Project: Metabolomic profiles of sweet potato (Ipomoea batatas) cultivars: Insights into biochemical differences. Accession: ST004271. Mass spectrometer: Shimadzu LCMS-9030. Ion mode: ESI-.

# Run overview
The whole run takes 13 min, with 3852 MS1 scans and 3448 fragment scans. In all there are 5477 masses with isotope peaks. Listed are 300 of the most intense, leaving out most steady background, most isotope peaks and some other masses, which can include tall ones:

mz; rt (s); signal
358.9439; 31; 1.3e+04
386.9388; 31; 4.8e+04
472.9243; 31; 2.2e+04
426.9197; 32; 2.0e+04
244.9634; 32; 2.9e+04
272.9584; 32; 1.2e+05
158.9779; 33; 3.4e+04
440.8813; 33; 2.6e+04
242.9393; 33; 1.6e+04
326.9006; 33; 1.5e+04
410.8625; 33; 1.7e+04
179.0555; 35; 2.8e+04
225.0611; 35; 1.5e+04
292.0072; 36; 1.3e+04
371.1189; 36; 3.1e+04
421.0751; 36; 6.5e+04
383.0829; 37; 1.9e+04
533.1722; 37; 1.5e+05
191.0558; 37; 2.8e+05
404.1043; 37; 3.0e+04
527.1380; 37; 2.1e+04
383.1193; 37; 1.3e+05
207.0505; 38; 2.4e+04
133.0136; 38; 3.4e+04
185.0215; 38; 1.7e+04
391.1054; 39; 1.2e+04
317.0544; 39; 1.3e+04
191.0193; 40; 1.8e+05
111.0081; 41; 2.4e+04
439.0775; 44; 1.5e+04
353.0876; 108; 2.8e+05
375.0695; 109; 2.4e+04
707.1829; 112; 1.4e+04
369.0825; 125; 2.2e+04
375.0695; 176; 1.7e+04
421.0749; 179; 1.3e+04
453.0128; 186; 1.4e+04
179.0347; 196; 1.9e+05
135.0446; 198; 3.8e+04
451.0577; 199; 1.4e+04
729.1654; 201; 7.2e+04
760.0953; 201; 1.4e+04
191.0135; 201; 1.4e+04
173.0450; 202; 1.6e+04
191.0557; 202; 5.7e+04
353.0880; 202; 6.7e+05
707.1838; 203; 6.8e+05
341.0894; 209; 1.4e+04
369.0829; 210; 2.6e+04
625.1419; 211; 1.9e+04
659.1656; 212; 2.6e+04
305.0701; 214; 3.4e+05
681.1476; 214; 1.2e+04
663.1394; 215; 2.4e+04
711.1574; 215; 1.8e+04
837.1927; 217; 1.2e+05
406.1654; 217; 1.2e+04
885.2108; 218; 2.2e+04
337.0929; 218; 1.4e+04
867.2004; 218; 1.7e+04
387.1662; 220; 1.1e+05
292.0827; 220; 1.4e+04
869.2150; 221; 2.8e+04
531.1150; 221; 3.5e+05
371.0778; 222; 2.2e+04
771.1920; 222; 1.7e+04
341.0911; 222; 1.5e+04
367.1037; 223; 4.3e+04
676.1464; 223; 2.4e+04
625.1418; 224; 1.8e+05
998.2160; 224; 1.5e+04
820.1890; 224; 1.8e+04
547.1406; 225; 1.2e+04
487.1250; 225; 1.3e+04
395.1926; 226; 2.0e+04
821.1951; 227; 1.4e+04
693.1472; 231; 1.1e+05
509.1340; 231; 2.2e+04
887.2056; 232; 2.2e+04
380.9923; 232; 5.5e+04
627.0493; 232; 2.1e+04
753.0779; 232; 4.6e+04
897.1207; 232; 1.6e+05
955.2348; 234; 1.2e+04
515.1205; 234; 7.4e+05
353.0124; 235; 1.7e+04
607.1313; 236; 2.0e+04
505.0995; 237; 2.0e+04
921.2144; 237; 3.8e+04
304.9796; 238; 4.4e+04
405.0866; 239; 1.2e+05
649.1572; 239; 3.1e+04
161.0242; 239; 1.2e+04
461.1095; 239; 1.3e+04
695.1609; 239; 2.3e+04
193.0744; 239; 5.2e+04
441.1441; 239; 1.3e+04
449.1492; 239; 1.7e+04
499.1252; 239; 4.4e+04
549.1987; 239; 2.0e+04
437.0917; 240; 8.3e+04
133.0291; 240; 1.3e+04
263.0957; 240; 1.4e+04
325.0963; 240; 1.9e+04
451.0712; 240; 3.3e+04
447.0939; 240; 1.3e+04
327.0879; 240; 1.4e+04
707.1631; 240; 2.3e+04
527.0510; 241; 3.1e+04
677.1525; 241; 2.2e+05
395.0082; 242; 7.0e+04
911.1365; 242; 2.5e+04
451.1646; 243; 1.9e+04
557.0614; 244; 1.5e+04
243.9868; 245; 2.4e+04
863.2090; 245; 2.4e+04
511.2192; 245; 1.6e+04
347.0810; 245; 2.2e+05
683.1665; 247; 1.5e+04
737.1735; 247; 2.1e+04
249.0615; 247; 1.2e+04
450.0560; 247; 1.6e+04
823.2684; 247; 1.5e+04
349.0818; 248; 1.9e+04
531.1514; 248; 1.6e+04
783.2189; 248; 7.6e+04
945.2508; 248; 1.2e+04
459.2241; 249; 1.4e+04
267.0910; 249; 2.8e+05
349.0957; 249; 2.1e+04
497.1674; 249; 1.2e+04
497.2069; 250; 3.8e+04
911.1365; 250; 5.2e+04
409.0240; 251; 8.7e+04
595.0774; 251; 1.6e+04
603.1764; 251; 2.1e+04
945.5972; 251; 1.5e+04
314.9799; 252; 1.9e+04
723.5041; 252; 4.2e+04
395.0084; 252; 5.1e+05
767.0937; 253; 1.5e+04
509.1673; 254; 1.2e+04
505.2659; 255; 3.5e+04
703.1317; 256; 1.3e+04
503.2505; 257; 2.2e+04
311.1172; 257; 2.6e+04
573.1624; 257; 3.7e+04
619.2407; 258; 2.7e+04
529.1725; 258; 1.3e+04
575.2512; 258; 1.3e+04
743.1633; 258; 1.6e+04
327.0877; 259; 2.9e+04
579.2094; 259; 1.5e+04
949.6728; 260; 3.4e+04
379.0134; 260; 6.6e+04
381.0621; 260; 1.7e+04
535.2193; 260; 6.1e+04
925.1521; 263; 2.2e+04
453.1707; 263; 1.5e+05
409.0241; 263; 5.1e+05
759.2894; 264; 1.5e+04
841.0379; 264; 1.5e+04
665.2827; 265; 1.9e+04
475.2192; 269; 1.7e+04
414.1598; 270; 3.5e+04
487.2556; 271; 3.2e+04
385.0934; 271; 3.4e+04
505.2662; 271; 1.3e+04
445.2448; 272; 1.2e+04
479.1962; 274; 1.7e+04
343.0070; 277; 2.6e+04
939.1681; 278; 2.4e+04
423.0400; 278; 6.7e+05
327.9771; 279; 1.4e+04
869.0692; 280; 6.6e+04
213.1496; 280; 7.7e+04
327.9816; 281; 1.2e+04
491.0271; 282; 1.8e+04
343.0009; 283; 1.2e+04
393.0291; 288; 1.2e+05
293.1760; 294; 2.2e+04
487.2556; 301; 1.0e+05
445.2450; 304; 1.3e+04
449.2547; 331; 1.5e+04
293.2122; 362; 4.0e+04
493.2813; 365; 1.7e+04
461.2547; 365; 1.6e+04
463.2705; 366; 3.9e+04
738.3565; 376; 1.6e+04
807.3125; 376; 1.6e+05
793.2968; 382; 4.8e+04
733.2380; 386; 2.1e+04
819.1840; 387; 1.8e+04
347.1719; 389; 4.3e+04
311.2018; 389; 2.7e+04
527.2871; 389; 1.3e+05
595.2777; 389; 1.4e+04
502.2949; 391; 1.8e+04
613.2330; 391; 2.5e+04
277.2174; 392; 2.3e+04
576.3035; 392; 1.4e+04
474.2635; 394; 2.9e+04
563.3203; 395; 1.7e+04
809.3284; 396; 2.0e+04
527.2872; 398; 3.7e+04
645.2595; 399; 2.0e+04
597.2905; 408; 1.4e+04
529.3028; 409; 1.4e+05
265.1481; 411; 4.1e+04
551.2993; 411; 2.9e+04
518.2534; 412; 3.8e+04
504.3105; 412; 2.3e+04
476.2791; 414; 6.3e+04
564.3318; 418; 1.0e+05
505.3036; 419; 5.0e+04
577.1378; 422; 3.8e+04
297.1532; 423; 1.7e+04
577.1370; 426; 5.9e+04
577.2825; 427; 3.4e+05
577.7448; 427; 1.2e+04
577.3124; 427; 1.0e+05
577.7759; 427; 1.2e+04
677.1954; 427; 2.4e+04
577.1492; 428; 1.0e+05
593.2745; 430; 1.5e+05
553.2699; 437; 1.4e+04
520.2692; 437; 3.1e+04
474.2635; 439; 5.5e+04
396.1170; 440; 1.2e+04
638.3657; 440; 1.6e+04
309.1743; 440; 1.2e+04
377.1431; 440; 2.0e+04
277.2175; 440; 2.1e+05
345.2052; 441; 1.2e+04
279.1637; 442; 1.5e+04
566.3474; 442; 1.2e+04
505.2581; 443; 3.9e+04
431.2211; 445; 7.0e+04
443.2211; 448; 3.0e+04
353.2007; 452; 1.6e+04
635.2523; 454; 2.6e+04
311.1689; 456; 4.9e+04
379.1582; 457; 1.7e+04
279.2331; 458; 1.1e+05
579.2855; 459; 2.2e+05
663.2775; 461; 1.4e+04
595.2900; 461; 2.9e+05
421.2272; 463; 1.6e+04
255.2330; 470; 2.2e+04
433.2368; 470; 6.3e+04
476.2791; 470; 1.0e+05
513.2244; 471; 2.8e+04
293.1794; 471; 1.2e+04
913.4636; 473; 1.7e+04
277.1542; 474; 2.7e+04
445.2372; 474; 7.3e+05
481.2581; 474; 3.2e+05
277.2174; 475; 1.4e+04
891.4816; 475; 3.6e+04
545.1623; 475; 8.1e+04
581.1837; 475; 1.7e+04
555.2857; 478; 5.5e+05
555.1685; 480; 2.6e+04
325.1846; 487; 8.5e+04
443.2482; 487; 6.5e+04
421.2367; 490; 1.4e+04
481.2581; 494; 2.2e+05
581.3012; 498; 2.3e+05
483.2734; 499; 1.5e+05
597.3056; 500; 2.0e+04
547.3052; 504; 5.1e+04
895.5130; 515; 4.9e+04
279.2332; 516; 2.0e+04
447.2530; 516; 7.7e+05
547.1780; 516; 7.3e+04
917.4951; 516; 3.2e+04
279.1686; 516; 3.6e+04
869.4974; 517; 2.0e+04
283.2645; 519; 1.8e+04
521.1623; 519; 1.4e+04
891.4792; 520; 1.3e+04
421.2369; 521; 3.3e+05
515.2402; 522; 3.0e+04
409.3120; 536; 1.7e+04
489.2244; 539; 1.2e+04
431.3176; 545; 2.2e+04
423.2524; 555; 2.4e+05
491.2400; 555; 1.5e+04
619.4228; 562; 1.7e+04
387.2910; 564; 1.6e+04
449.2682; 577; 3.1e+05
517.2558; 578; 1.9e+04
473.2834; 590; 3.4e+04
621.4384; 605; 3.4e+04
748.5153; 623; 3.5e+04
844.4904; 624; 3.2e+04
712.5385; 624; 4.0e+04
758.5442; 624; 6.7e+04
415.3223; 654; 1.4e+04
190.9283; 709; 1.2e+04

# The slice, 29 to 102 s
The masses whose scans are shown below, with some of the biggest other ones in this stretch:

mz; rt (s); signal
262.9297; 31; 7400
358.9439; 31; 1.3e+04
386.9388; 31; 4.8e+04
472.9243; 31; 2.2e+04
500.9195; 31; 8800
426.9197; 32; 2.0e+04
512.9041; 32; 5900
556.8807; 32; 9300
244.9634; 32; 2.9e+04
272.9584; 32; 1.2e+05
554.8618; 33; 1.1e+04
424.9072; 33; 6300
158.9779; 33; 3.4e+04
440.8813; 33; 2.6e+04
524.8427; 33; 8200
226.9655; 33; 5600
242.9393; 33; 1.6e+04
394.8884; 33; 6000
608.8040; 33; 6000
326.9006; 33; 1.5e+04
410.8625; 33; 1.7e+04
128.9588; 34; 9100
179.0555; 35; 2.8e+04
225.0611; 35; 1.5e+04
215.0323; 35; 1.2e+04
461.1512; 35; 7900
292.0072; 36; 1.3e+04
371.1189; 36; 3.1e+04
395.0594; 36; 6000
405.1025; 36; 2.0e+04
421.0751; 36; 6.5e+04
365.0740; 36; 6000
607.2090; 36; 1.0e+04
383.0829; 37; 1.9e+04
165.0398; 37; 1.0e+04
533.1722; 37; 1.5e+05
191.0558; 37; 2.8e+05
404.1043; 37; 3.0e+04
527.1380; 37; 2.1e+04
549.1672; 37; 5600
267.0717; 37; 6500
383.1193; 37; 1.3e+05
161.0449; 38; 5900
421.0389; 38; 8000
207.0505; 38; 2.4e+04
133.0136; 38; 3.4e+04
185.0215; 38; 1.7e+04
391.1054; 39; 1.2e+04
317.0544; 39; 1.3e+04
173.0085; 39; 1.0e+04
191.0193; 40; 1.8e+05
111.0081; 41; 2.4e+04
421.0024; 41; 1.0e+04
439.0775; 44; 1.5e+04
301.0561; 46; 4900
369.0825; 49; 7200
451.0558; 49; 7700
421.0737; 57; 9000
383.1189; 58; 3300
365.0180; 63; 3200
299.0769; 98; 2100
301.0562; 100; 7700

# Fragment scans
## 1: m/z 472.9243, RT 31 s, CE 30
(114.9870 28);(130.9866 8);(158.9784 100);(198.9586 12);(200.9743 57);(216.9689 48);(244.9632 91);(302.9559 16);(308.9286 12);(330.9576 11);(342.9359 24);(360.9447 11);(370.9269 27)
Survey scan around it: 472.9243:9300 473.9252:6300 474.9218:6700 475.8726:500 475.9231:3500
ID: Likely inorganic or metal-containing ion.

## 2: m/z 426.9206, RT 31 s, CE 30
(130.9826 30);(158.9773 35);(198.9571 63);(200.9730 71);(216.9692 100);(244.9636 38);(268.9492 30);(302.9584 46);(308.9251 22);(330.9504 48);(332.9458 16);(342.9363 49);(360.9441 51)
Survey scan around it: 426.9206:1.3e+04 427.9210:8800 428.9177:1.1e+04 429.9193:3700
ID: Likely inorganic or metal-containing ion.

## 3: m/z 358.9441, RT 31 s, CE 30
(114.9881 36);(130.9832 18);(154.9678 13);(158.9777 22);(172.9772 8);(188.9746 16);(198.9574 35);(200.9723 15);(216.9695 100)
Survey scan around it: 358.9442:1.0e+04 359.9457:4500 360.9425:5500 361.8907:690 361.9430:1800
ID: Likely inorganic or metal-containing ion.

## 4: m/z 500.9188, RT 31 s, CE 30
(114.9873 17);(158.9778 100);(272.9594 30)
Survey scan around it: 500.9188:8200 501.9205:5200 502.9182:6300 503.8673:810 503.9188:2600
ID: Likely inorganic or metal-containing ion.

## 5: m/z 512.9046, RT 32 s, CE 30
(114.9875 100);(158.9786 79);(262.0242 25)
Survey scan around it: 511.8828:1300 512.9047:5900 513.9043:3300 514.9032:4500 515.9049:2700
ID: Likely inorganic or metal-containing ion.

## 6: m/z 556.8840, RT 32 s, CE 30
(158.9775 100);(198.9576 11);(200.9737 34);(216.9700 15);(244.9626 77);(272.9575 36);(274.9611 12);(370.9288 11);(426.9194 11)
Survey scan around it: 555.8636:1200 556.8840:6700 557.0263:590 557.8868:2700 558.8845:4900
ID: Likely inorganic or metal-containing ion.

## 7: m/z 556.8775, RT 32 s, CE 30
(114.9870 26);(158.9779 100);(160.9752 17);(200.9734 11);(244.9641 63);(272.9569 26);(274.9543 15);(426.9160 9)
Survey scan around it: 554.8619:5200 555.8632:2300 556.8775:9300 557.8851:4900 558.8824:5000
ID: Likely inorganic or metal-containing ion.

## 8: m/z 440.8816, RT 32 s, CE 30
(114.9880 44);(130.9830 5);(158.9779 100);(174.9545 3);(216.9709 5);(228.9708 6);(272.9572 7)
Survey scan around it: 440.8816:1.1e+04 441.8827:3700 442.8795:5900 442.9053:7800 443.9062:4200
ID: Likely inorganic or metal-containing ion.

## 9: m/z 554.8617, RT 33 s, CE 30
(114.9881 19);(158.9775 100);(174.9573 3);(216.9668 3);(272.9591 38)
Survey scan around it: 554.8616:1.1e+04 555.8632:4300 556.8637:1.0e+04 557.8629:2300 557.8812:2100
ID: Likely inorganic or metal-containing ion.

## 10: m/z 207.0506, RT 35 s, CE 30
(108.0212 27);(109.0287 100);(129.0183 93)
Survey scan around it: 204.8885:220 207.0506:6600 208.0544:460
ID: Composition C7H11O7-; not identified further. A better scan would help confirm this.
Assigned peaks: 108.0212 C6H4O2-•; 109.0287 C6H5O2-; 129.0183 C5H5O4-

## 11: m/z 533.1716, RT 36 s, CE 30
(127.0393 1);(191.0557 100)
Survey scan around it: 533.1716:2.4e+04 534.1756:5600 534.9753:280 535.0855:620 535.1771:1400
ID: Ion formula probably C19H33O17-. A better scan would help confirm this.
Assigned peaks: 191.0557 C7H11O6-

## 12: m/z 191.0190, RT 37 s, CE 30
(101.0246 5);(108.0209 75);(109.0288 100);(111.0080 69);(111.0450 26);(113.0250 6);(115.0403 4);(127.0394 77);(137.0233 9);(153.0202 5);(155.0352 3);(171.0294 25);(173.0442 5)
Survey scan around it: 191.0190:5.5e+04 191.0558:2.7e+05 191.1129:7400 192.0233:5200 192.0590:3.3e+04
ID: Ion formula probably C6H7O7-. The spectrum may be mixed.

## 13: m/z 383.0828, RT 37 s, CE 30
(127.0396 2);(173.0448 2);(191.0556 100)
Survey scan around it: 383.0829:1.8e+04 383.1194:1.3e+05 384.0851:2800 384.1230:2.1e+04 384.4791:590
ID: Ion formula probably C13H19O13-. The spectrum may be mixed.
Assigned peaks: 191.0556 C7H11O6-

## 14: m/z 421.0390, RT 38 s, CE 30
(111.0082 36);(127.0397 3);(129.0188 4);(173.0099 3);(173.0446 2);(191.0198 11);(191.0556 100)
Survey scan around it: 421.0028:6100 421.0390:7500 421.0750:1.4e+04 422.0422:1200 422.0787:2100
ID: Ranked ion formulas (unconfirmed): C11H18O15P-, score 0.57; C18H13O12-, score 0.15. Top candidate: [M-H]- of C11H19O15P. If C11H18O15P-: fragments: 191.0556 C7H11O6-, 191.0198 C6H7O7-, 129.0188 C5H5O4-, 111.0082 C5H3O3-. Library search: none. The spectrum may be mixed.

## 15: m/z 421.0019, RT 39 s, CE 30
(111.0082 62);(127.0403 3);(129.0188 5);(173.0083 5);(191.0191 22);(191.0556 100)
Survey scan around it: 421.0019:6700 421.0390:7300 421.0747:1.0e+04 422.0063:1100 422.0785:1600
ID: Ranked ion formulas (unconfirmed): C10H14O16P-, score 0.83. Top candidate: [M-H]- of C10H15O16P. If C10H14O16P-: fragment formulas: 191.0556 C7H11O6-, 191.0191 C6H7O7-, 173.0083 C6H5O6-, 129.0188 C5H5O4-, 111.0082 C5H3O3-. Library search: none. The spectrum may be mixed.

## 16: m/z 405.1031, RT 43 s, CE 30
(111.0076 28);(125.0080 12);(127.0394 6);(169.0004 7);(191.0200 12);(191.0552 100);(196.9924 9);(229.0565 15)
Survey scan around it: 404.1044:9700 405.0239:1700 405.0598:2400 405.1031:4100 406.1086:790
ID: Composition C14H22NaO12-; not identified further. Another ion of the same compound would help confirm this.
Assigned peaks: 111.0076 C5H3O3-; 127.0394 C6H7O3-; 191.0200 C6H7O7-; 191.0552 C7H11O6-; 229.0565 C6H13O9-

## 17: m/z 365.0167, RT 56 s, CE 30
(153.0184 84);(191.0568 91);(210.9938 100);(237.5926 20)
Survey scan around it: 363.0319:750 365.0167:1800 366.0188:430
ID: Composition C12H13O11S-; not identified further. A better scan would help confirm this.

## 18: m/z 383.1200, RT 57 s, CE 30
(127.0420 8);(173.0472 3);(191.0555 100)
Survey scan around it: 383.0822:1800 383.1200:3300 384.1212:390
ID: Composition C14H23O12-; not identified further.
Assigned peaks: 191.0555 C7H11O6-

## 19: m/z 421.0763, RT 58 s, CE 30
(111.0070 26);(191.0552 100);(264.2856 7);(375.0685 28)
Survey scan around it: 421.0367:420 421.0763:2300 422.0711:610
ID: Composition C17H18NaO11-; not identified further. Class: Cinnamic acids and derivatives. Another ion of the same compound would help confirm this.
Assigned peaks: 111.0070 C3H4NaO3-; 191.0552 C7H11O6-; 375.0685 C16H16NaO9-

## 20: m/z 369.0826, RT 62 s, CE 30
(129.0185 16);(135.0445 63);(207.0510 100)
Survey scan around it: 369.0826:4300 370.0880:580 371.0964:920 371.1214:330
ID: Ion C16H17O10-, likely [M-H]- of C16H18O10; structure open.
Assigned peaks: 129.0185 C5H5O4-; 135.0445 C8H7O2-; 207.0510 C7H11O7-
Possible structures for C16H18O10 [M-H]- (probability): O=C(C=Cc1ccc(O)c(O)c1)OC1CC(O)(C(=O)O)C(O)C(O)C1O, p=0.21; O=C(C=Cc1ccc(O)c(O)c1)OC1C(O)C(O)CC(O)(C(=O)O)C1O (in silico), p=0.09; none of these, p=0.70

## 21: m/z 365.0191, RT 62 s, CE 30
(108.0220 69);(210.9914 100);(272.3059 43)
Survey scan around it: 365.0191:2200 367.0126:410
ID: Ion C12H13O11S-, likely [M-H]- of C12H14O11S; structure open. A better scan would help confirm this.
Assigned peaks: 108.0220 C6H4O2-•; 210.9914 C5H7O7S-

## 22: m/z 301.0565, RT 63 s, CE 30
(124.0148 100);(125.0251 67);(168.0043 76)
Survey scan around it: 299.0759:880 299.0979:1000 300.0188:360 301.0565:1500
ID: Ion formula probably C12H13O9-. A better scan would help confirm this. Much of the strong signal is not assigned to this ion.

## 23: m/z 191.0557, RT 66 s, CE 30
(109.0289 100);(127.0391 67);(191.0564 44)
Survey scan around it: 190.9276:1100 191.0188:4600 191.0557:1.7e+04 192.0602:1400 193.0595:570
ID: Ion C7H11O6-, likely [M+HCOO]- of C6H10O4; structure open.
Assigned peaks: 109.0289 C6H5O2-; 127.0391 C6H7O3-; 191.0564 C7H11O6- (precursor)
Possible structures for C6H10O4 [M+HCOO]- (probability): Conduritol, OC1C=CC(O)C(O)C1O, p=0.37; none of these, p=0.63

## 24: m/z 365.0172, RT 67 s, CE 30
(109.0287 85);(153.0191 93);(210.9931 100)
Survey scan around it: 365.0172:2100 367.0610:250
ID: Composition C12H13O11S-; not identified further. A better scan would help confirm this.
Assigned peaks: 109.0287 C6H5O2-; 153.0191 C7H5O4-

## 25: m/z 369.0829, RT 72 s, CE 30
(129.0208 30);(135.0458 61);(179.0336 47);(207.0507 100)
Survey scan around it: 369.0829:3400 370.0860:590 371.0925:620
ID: Ion C16H17O10-, likely [M-H]- of C16H18O10; structure open.
Assigned peaks: 135.0458 C8H7O2-; 179.0336 C9H7O4-; 207.0507 C7H11O7-
Possible structures for C16H18O10 [M-H]- (probability): O=C(C=Cc1ccc(O)c(O)c1)OC1CC(O)(C(=O)O)C(O)C(O)C1O, p=0.21; O=C(C=Cc1ccc(O)c(O)c1)OC1C(O)C(O)CC(O)(C(=O)O)C1O (in silico), p=0.09; none of these, p=0.70

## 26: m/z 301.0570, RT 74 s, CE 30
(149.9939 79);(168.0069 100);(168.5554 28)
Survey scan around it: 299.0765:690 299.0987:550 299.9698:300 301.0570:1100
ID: Composition C12H13O9-; not identified further. A better scan would help confirm this. Much of the strong signal is not assigned to this ion.

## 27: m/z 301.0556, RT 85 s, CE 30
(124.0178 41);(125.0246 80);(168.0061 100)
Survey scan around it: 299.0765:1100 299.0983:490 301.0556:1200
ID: Ion C12H13O9-, likely [M-H]- of C12H14O9; structure open. A better scan would help confirm this.
Assigned peaks: 125.0246 C6H5O3-; 168.0061 C7H4O5-•

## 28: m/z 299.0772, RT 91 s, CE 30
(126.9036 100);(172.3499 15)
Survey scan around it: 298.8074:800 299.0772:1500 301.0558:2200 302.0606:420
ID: Composition C13H15O8-; not identified further. A better scan would help confirm this. Much of the strong signal is not assigned to this ion.

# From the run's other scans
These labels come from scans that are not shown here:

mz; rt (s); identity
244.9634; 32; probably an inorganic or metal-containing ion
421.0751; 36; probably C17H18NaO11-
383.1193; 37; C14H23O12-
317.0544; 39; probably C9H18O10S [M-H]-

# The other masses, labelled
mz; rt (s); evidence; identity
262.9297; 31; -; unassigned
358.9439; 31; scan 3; probably an inorganic or metal-containing ion
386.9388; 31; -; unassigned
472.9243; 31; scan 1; probably an inorganic or metal-containing ion
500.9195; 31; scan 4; probably an inorganic or metal-containing ion
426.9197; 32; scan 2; probably an inorganic or metal-containing ion
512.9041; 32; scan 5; probably an inorganic or metal-containing ion
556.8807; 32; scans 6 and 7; probably an inorganic or metal-containing ion
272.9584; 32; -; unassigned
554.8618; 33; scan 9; probably an inorganic or metal-containing ion
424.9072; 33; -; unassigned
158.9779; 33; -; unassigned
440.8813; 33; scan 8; probably an inorganic or metal-containing ion
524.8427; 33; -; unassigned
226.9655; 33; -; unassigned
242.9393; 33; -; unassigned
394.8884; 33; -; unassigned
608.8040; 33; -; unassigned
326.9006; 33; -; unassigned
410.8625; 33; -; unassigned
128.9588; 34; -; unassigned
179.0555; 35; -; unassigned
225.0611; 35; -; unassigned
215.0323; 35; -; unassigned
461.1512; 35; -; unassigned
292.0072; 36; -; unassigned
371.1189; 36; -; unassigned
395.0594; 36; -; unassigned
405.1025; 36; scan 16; probably C14H22NaO12-
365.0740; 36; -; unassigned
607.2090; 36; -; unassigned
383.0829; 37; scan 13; tentatively C13H19O13- (the spectrum may be mixed)
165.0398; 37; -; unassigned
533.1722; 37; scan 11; tentatively C19H33O17-
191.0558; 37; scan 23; probably C6H10O4 [M+HCOO]-
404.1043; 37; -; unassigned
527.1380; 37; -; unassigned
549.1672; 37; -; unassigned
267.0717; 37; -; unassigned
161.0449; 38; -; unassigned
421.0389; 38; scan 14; unassigned
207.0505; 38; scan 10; probably C7H11O7-
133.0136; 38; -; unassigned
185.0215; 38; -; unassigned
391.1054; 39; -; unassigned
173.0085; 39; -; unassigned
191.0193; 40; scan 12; tentatively C6H7O7- (the spectrum may be mixed)
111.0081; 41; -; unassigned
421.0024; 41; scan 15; unassigned
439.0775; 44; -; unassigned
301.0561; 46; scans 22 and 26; tentatively C12H13O9- (the spectrum may be mixed)
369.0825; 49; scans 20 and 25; probably C16H18O10 [M-H]-
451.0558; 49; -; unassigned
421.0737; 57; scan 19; probably C17H18NaO11-
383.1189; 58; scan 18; C14H23O12-
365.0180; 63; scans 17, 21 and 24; probably C12H14O11S [M-H]-
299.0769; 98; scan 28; probably C13H15O8- (the spectrum may be mixed)
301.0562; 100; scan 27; probably C12H14O9 [M-H]-